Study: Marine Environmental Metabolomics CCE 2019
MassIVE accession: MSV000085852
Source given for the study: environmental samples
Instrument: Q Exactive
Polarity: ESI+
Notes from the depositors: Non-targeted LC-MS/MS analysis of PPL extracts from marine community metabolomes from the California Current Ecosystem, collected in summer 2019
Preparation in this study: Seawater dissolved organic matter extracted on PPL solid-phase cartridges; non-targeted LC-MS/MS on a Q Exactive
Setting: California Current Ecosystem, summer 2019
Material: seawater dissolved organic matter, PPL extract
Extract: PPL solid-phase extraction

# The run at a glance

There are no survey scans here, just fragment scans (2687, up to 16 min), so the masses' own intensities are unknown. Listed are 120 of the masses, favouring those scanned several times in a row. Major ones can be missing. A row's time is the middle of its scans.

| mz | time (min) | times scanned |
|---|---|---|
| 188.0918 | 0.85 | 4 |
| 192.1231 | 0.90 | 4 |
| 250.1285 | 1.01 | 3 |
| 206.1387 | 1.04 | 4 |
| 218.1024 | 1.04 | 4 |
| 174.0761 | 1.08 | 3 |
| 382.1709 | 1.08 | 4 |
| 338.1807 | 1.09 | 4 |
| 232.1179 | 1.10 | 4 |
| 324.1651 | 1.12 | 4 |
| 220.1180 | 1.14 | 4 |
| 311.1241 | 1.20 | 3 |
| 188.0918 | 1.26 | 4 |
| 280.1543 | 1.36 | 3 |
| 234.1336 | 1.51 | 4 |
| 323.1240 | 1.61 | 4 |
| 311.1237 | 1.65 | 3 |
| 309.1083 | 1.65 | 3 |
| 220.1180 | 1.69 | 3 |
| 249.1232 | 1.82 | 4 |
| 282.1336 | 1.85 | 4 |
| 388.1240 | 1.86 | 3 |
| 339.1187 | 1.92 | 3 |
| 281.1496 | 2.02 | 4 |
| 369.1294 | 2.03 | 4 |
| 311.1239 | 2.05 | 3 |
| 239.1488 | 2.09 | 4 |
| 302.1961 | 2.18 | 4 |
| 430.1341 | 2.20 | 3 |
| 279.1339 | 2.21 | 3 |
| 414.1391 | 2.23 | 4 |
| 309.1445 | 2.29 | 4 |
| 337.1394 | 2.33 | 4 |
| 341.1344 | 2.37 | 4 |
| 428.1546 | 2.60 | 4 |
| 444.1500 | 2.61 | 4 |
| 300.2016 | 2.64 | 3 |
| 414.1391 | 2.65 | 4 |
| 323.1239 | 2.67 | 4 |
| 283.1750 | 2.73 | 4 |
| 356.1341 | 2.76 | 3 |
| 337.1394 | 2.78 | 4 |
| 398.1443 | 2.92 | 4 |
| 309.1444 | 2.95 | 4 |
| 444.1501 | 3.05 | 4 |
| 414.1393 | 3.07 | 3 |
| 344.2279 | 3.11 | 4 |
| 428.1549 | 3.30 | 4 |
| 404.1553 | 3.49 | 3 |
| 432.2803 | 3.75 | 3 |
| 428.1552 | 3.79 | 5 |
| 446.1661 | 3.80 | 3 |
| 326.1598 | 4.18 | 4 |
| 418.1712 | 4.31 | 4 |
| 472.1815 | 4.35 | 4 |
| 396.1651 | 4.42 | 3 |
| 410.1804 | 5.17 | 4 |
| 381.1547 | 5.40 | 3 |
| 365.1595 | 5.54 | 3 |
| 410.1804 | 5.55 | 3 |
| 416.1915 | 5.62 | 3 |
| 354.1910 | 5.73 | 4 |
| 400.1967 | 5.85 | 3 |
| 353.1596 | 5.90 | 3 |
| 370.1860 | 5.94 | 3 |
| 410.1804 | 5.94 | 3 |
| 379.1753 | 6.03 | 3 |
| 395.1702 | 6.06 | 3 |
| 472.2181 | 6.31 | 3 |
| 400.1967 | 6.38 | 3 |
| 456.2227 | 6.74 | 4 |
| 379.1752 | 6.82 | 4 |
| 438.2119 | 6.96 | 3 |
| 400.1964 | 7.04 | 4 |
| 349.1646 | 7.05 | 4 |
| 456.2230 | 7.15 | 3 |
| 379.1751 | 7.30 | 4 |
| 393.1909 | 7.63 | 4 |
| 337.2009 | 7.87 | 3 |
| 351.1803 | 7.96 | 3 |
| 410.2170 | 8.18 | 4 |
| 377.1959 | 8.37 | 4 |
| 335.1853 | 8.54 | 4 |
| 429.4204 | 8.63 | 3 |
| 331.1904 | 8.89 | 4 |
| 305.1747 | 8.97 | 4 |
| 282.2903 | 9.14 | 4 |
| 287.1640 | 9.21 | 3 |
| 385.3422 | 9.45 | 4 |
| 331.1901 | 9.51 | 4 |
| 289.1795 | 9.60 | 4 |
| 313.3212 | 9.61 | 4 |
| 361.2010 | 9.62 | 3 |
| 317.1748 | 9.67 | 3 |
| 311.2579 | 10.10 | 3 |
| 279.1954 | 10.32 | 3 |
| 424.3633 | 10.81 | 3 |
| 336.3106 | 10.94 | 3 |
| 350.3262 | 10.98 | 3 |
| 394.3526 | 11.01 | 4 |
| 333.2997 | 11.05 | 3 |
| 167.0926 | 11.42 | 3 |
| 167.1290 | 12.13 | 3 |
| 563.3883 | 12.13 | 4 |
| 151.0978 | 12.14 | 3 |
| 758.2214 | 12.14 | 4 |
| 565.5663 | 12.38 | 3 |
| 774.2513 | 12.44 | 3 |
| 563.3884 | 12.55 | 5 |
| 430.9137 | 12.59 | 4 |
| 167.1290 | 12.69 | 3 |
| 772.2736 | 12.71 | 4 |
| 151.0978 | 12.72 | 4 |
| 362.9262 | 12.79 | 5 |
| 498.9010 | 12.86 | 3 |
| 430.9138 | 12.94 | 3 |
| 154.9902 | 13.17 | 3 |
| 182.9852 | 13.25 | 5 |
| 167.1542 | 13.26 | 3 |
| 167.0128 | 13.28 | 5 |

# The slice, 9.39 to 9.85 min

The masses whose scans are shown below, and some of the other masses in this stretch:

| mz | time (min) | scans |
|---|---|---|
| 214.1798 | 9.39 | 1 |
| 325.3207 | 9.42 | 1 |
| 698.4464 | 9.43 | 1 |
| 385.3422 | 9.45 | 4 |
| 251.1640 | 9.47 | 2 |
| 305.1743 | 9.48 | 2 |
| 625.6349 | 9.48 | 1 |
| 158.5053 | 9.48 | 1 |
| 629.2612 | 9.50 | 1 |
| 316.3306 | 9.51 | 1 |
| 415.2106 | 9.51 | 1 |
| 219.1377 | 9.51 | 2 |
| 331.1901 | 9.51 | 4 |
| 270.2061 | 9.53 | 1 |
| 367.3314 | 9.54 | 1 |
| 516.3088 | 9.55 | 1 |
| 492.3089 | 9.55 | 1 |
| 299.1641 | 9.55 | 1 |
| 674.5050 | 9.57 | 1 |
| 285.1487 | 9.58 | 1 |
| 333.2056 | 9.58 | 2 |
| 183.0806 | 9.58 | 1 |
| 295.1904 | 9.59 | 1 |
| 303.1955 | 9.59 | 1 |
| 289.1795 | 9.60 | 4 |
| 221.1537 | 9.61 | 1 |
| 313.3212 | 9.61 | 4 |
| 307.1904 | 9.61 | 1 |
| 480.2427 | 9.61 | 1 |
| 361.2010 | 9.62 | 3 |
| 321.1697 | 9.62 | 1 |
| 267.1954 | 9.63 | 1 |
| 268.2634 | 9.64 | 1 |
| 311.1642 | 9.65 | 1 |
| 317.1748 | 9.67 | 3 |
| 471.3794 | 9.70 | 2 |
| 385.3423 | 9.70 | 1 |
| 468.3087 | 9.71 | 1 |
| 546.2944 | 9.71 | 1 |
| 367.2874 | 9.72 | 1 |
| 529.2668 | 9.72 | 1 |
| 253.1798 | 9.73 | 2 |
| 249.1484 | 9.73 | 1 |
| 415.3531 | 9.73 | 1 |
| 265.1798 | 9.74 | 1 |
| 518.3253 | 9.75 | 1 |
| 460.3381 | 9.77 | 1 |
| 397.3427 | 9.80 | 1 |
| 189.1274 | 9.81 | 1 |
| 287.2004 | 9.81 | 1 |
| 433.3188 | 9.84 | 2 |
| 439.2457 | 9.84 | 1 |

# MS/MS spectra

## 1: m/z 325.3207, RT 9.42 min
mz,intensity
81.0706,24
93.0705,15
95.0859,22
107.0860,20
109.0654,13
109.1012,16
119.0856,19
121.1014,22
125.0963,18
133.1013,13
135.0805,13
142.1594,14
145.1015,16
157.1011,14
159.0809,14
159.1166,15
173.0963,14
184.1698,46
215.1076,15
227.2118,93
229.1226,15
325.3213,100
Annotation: Small ions: 142.1594 C9H20N+, 125.0963 C8H13O+, 121.1014 C9H13+, 119.0856 C9H11+, 109.1012 C8H13+, 109.0654 C7H9O+, 107.0860 C8H11+, 95.0859 C7H11+, 93.0705 C7H9+, 81.0706 C6H9+. Candidate ion formulas, none certain: C20H41N2O+ 0.36. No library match.

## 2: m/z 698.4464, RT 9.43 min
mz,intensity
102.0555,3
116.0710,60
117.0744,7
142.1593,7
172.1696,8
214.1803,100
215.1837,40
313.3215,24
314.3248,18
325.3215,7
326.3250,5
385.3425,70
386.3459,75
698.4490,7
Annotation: Best ion formula, uncertain: C37H64NO11+. A better scan would help confirm this.

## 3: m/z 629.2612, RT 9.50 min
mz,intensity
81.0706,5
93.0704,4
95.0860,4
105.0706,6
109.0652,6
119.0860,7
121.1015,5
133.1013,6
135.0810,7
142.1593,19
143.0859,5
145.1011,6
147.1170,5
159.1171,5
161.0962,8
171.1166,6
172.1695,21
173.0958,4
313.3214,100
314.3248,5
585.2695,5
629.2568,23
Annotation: Best ion formula, uncertain: C34H37N4O8+. A better scan would help confirm this. Some main peaks are unassigned, so the spectrum may be mixed.

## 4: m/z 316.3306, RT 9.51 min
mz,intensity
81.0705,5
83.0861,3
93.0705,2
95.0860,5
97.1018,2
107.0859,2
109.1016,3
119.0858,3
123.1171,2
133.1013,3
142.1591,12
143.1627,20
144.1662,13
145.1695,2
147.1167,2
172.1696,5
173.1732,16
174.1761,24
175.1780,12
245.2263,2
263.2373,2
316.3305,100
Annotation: Small ions: 142.1591 C9H20N+, 109.1016 C8H13+, 107.0859 C8H11+, 97.1018 C7H13+, 95.0860 C7H11+, 93.0705 C7H9+, 83.0861 C6H11+, 81.0705 C6H9+. Formula: undetermined. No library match.

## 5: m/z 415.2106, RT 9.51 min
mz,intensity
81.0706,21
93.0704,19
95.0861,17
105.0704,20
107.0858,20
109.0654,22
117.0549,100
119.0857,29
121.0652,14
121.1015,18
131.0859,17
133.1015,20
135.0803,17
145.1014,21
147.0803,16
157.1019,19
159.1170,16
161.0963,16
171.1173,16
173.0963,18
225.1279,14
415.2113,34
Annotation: Best ion formula, uncertain: C24H31O6+. A better scan would help confirm this. (p = 0.88).
Assigned peaks:
  81.0706 C6H9+
  93.0704 C7H9+
  95.0861 C7H11+
  105.0704 C8H9+
  107.0858 C8H11+
  109.0654 C7H9O+
  117.0549 C5H9O3+
  119.0857 C9H11+
  121.0652 C8H9O+
  121.1015 C9H13+
  131.0859 C10H11+
  133.1015 C10H13+
  135.0803 C9H11O+
  145.1014 C11H13+
  147.0803 C10H11O+
  157.1019 C12H13+
  159.1170 C12H15+
  161.0963 C11H13O+
  171.1173 C13H15+
  173.0963 C12H13O+
  225.1279 C16H17O+
  415.2113 C24H31O6+ precursor

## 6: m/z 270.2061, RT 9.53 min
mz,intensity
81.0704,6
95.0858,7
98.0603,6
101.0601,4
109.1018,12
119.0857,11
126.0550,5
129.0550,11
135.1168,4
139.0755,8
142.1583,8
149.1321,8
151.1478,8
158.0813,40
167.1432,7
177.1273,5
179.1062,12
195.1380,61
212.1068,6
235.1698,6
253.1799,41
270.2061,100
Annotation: Ion formula C15H28NO3+; adduct and structure open. (p = 0.98).
Assigned peaks:
  81.0704 C6H9+
  95.0858 C7H11+
  98.0603 C5H8NO+
  101.0601 C5H9O2+
  109.1018 C8H13+
  119.0857 C9H11+
  126.0550 C6H8NO2+
  129.0550 C6H9O3+
  135.1168 C10H15+
  139.0755 C8H11O2+
  149.1321 C11H17+
  151.1478 C11H19+
  158.0813 C7H12NO3+
  167.1432 C11H19O+
  177.1273 C12H17O+
  195.1380 C12H19O2+ loss of C3H9NO
  235.1698 C15H23O2+ loss of H2O + NH3
  253.1799 C15H25O3+ loss of NH3
  270.2061 C15H28NO3+ precursor

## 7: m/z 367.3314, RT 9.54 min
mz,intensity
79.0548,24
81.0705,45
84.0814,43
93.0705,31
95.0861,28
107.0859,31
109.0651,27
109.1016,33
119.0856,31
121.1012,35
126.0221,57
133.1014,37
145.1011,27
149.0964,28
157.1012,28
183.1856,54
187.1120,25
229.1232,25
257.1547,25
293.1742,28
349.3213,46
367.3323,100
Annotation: Ion formula C22H43N2O2+; adduct and structure open. A better scan would help confirm this. (p = 0.95).
Assigned peaks:
  79.0548 C6H7+
  81.0705 C6H9+
  84.0814 C5H10N+
  93.0705 C7H9+
  95.0861 C7H11+
  107.0859 C8H11+
  109.0651 C7H9O+
  109.1016 C8H13+
  119.0856 C9H11+
  121.1012 C9H13+
  133.1014 C10H13+
  145.1011 C11H13+
  149.0964 C10H13O+
  157.1012 C12H13+
  183.1856 C11H23N2+
  187.1120 C13H15O+
  349.3213 C22H41N2O+ loss of H2O
  367.3323 C22H43N2O2+ precursor

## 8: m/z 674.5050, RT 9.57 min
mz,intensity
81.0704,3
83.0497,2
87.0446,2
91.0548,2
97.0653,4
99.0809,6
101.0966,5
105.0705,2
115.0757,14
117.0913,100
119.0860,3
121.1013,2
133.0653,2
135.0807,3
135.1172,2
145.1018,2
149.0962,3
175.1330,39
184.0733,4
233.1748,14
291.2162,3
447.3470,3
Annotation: Likely PPG (11), CC(O)COC(C)COC(C)COC(C)COC(C)COC(C)COC(C)COC(C)COC(C)COC(C)COC(C)CO or a close isomer (C33H68O12, [M+NH4]+). (p = 0.80).
Chance of each structure for C33H68O12 [M+NH4]+:
  PPG (11), CC(O)COC(C)COC(C)COC(C)COC(C)COC(C)COC(C)COC(C)COC(C)COC(C)COC(C)CO 0.42
  not listed 0.58
Assigned peaks:
  97.0653 C6H9O+
  99.0809 C6H11O+
  101.0966 C6H13O+
  115.0757 C6H11O2+
  117.0913 C6H13O2+
  175.1330 C9H19O3+
  233.1748 C12H25O4+

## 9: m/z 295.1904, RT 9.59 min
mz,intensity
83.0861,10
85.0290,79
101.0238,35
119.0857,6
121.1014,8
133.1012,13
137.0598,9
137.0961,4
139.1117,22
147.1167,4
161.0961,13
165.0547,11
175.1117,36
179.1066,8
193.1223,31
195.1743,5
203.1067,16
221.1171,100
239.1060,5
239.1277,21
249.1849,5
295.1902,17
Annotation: Ion C17H27O4+, likely [M+H]+ of C17H26O4; structure open. (p = 0.87).
Assigned peaks:
  83.0861 C6H11+
  85.0290 C4H5O2+
  101.0238 C4H5O3+
  119.0857 C9H11+
  121.1014 C9H13+
  133.1012 C10H13+
  137.0598 C8H9O2+
  137.0961 C9H13O+
  139.1117 C9H15O+
  147.1167 C11H15+
  161.0961 C11H13O+
  165.0547 C9H9O3+
  175.1117 C12H15O+
  179.1066 C11H15O2+
  193.1223 C12H17O2+
  195.1743 C13H23O+
  221.1171 C13H17O3+ loss of C4H10O
  239.1277 C13H19O4+ loss of C4H8
  249.1849 C16H25O2+ loss of CH2O2
  295.1902 C17H27O4+ precursor

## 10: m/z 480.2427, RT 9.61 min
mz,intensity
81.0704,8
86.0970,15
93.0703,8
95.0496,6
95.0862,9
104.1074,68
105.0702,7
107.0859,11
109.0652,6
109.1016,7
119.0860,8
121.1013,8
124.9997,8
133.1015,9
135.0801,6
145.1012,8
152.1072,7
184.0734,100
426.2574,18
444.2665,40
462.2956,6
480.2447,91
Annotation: Mass differences fit HCl to 444.2665. Small ions: 152.1072 C9H14NO+, 145.1012 C11H13+, 133.1015 C10H13+, 121.1013 C9H13+, 119.0860 C9H11+, 109.1016 C8H13+, 109.0652 C7H9O+, 107.0859 C8H11+, 105.0702 C8H9+, 104.1074 C5H14NO+, 95.0862 C7H11+, 95.0496 C6H7O+, 93.0703 C7H9+, 86.0970 C5H12N+, 81.0704 C6H9+. Often a marker: 104.1074 (choline); isomers are possible. Formula: undetermined. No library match.

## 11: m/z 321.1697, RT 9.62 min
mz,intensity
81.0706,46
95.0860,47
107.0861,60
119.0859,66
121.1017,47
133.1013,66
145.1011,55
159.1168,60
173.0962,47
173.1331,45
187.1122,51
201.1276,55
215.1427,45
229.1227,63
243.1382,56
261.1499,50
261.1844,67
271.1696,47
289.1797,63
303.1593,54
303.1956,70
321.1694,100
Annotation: Ion formula C18H25O5+; adduct and structure open. (p = 1.00).
Assigned peaks:
  81.0706 C6H9+
  95.0860 C7H11+
  107.0861 C8H11+
  119.0859 C9H11+
  121.1017 C9H13+
  133.1013 C10H13+
  145.1011 C11H13+
  159.1168 C12H15+
  173.0962 C12H13O+
  173.1331 C13H17+
  187.1122 C13H15O+
  201.1276 C14H17O+
  229.1227 C15H17O2+ loss of C3H8O3
  243.1382 C16H19O2+ loss of C2H6O3
  261.1499 C16H21O3+ loss of C2H4O2
  303.1593 C18H23O4+ loss of H2O
  321.1694 C18H25O5+ precursor

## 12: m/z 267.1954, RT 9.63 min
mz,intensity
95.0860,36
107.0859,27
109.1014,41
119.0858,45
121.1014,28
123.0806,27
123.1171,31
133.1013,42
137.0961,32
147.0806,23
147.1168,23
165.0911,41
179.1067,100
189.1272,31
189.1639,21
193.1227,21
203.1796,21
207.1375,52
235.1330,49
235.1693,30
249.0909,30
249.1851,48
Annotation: Ion C16H27O3+, likely [M+H]+ of C16H26O3; structure open. (p = 0.78).
Assigned peaks:
  95.0860 C7H11+
  107.0859 C8H11+
  109.1014 C8H13+
  119.0858 C9H11+
  121.1014 C9H13+
  123.0806 C8H11O+
  123.1171 C9H15+
  133.1013 C10H13+
  137.0961 C9H13O+
  147.1168 C11H15+
  165.0911 C10H13O2+
  179.1067 C11H15O2+ loss of C5H12O
  189.1272 C13H17O+
  189.1639 C14H21+ loss of C2H6O3
  193.1227 C12H17O2+ loss of C4H10O
  203.1796 C15H23+ loss of CH2O2 + H2O
  235.1693 C15H23O2+ loss of CH4O
  249.1851 C16H25O2+ loss of H2O

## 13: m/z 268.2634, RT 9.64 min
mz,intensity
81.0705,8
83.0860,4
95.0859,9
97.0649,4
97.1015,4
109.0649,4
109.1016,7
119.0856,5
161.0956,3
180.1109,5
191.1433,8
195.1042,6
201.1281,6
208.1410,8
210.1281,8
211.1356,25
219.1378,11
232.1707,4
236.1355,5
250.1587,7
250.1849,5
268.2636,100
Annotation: Ion formula C17H34NO+; adduct and structure open. A better scan would help confirm this.

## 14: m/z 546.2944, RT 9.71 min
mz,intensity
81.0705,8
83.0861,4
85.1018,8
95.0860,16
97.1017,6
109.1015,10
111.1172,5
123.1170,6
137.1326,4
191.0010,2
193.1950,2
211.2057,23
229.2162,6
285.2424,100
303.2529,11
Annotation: A weak lead: SQMG 14:0, C23H44O11S, [M+NH4]+. (p = 0.67).
Assigned peaks:
  81.0705 C6H9+
  85.1018 C6H13+
  95.0860 C7H11+
  97.1017 C7H13+
  109.1015 C8H13+
  111.1172 C8H15+
  123.1170 C9H15+
  211.2057 C14H27O+
  229.2162 C14H29O2+
  285.2424 C17H33O3+
  303.2529 C17H35O4+

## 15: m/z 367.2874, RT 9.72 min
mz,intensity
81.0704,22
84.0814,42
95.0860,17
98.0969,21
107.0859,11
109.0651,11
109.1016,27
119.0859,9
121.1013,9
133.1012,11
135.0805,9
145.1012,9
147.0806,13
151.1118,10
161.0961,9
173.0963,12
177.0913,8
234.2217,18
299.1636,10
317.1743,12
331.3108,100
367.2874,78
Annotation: Mass differences fit HCl to 331.3108. Small ions: 151.1118 C10H15O+, 145.1012 C11H13+, 135.0805 C9H11O+, 133.1012 C10H13+, 121.1013 C9H13+, 119.0859 C9H11+, 109.1016 C8H13+, 109.0651 C7H9O+, 107.0859 C8H11+, 98.0969 C6H12N+, 95.0860 C7H11+, 84.0814 C5H10N+, 81.0704 C6H9+. Often a marker: 84.0814 (lysine or pipecolate immonium); isomers are possible. Formula: undetermined. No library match.

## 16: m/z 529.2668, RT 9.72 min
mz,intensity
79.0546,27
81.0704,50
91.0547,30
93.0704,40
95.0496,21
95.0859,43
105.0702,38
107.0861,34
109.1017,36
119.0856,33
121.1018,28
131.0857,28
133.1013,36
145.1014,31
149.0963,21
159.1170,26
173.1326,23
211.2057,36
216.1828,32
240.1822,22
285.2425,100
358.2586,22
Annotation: Ion formula C23H45O11S+; adduct and structure open. This ion alone may not settle the call. (p = 0.92).
Assigned peaks:
  79.0546 C6H7+
  81.0704 C6H9+
  91.0547 C7H7+
  93.0704 C7H9+
  95.0496 C6H7O+
  95.0859 C7H11+
  105.0702 C8H9+
  107.0861 C8H11+
  109.1017 C8H13+
  119.0856 C9H11+
  121.1018 C9H13+
  131.0857 C10H11+
  133.1013 C10H13+
  145.1014 C11H13+
  149.0963 C10H13O+
  159.1170 C12H15+
  173.1326 C13H17+
  211.2057 C14H27O+
  285.2425 C17H33O3+

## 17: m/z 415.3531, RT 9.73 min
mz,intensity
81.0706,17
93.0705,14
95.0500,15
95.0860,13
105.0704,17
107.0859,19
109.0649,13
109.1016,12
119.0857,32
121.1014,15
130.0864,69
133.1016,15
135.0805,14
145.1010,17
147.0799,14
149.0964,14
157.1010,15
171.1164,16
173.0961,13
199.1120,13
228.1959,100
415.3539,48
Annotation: Candidate ion formulas, none certain: C23H47N2O4+ 0.78. If right, neutral C23H46N2O4, [M+H]+. Assuming C23H47N2O4+: assigned ions: 228.1959 C13H26NO2+, 199.1120 C14H15O+, 173.0961 C12H13O+, 171.1164 C13H15+, 157.1010 C12H13+, 149.0964 C10H13O+, 145.1010 C11H13+, 135.0805 C9H11O+, 133.1016 C10H13+, 130.0864 C6H12NO2+, 121.1014 C9H13+, 119.0857 C9H11+, 109.1016 C8H13+, 109.0649 C7H9O+, 107.0859 C8H11+, 105.0704 C8H9+, 95.0860 C7H11+, 95.0500 C6H7O+, 93.0705 C7H9+, 81.0706 C6H9+. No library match.

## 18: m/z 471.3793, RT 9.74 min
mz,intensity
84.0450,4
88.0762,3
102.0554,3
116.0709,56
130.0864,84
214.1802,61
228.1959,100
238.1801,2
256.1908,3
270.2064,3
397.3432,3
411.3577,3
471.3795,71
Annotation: Best ion formula, uncertain: C26H51N2O5+. (p = 0.85).
Assigned peaks:
  84.0450 C4H6NO+
  116.0709 C5H10NO2+
  130.0864 C6H12NO2+
  214.1802 C12H24NO2+
  228.1959 C13H26NO2+
  471.3795 C26H51N2O5+ precursor

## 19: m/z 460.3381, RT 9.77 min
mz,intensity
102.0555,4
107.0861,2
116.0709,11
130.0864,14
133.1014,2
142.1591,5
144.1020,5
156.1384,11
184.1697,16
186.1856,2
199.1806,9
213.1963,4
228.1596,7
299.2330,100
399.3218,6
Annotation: Small ions: 156.1384 C9H18NO+, 144.1020 C7H14NO2+, 142.1591 C9H20N+, 130.0864 C6H12NO2+, 116.0709 C5H10NO2+. Candidate ion formulas, none certain: C23H46N3O6+ 0.27. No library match.

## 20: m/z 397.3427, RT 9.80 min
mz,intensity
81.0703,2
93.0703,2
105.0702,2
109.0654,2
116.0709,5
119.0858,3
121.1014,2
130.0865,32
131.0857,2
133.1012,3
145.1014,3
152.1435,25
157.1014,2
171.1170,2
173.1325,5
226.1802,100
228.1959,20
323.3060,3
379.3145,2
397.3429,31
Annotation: Best ion formula, uncertain: C23H45N2O3+. (p = 0.53).
Assigned peaks:
  116.0709 C5H10NO2+
  130.0865 C6H12NO2+
  152.1435 C10H18N+
  173.1325 C13H17+
  226.1802 C13H24NO2+
  228.1959 C13H26NO2+
  397.3429 C23H45N2O3+ precursor

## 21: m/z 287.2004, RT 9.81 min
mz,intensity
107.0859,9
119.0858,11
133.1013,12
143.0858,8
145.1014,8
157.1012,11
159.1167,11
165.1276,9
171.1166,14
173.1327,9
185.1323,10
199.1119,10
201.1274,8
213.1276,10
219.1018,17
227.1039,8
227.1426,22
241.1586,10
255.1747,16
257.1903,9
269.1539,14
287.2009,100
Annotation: Ion formula C19H27O2+; adduct and structure open. (p = 1.00).
Assigned peaks:
  107.0859 C8H11+
  119.0858 C9H11+
  133.1013 C10H13+
  143.0858 C11H11+
  145.1014 C11H13+
  157.1012 C12H13+
  159.1167 C12H15+
  165.1276 C11H17O+
  171.1166 C13H15+
  173.1327 C13H17+
  185.1323 C14H17+
  199.1119 C14H15O+ loss of C5H12O
  201.1274 C14H17O+ loss of C5H10O
  213.1276 C15H17O+ loss of C4H10O
  241.1586 C17H21O+ loss of C2H6O
  255.1747 C18H23O+ loss of CH4O
  257.1903 C18H25O+ loss of CH2O
  287.2009 C19H27O2+ precursor

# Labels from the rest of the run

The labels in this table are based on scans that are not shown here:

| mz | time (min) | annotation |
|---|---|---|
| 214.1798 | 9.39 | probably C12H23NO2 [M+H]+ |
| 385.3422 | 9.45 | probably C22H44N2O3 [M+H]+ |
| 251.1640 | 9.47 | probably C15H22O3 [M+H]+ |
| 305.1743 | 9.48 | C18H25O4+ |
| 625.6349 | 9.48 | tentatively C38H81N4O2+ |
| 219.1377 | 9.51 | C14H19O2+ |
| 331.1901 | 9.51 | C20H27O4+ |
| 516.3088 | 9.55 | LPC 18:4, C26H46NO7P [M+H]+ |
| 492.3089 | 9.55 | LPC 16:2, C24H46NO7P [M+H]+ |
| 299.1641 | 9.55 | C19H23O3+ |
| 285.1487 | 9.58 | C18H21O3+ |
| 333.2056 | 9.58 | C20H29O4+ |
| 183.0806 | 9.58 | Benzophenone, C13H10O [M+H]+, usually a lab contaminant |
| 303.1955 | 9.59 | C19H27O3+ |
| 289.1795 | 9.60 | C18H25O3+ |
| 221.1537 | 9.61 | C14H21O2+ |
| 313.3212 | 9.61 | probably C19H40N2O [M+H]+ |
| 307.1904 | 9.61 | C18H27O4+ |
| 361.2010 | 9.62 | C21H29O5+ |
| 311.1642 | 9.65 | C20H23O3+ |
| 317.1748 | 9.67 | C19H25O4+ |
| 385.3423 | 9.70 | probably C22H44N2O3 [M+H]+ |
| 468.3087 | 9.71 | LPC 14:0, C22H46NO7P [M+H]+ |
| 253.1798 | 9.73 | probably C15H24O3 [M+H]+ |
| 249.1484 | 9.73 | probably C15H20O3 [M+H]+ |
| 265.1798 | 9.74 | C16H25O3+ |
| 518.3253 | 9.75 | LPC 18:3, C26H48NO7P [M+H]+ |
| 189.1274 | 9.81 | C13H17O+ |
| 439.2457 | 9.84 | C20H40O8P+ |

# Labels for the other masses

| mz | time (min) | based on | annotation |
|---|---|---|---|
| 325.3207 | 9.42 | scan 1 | unlabelled |
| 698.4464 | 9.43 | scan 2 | tentatively C37H64NO11+ |
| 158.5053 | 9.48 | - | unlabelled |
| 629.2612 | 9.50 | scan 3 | tentatively C34H37N4O8+ (the spectrum may be mixed) |
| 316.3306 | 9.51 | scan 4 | unlabelled |
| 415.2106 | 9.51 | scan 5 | tentatively C24H31O6+ |
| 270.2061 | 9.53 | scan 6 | C15H28NO3+ |
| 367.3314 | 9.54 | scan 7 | probably C22H43N2O2+ |
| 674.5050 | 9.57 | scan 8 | likely PPG (11) or an isomer, C33H68O12 [M+NH4]+, usually a lab contaminant |
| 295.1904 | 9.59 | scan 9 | probably C17H26O4 [M+H]+ |
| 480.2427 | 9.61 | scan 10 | unlabelled |
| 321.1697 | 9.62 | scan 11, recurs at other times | C18H25O5+ (perhaps background, or a peak's tail) |
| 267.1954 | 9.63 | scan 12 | probably C16H26O3 [M+H]+ |
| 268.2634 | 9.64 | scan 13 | probably C17H34NO+ |
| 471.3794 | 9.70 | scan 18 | tentatively C26H51N2O5+ |
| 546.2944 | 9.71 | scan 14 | tentatively SQMG 14:0, C23H44O11S [M+NH4]+ |
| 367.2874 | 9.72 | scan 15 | unlabelled |
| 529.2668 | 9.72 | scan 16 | probably C23H45O11S+ |
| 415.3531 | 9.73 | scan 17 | unlabelled |
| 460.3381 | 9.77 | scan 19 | unlabelled |
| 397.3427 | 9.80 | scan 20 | tentatively C23H45N2O3+ |
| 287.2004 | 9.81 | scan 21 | C19H27O2+ |
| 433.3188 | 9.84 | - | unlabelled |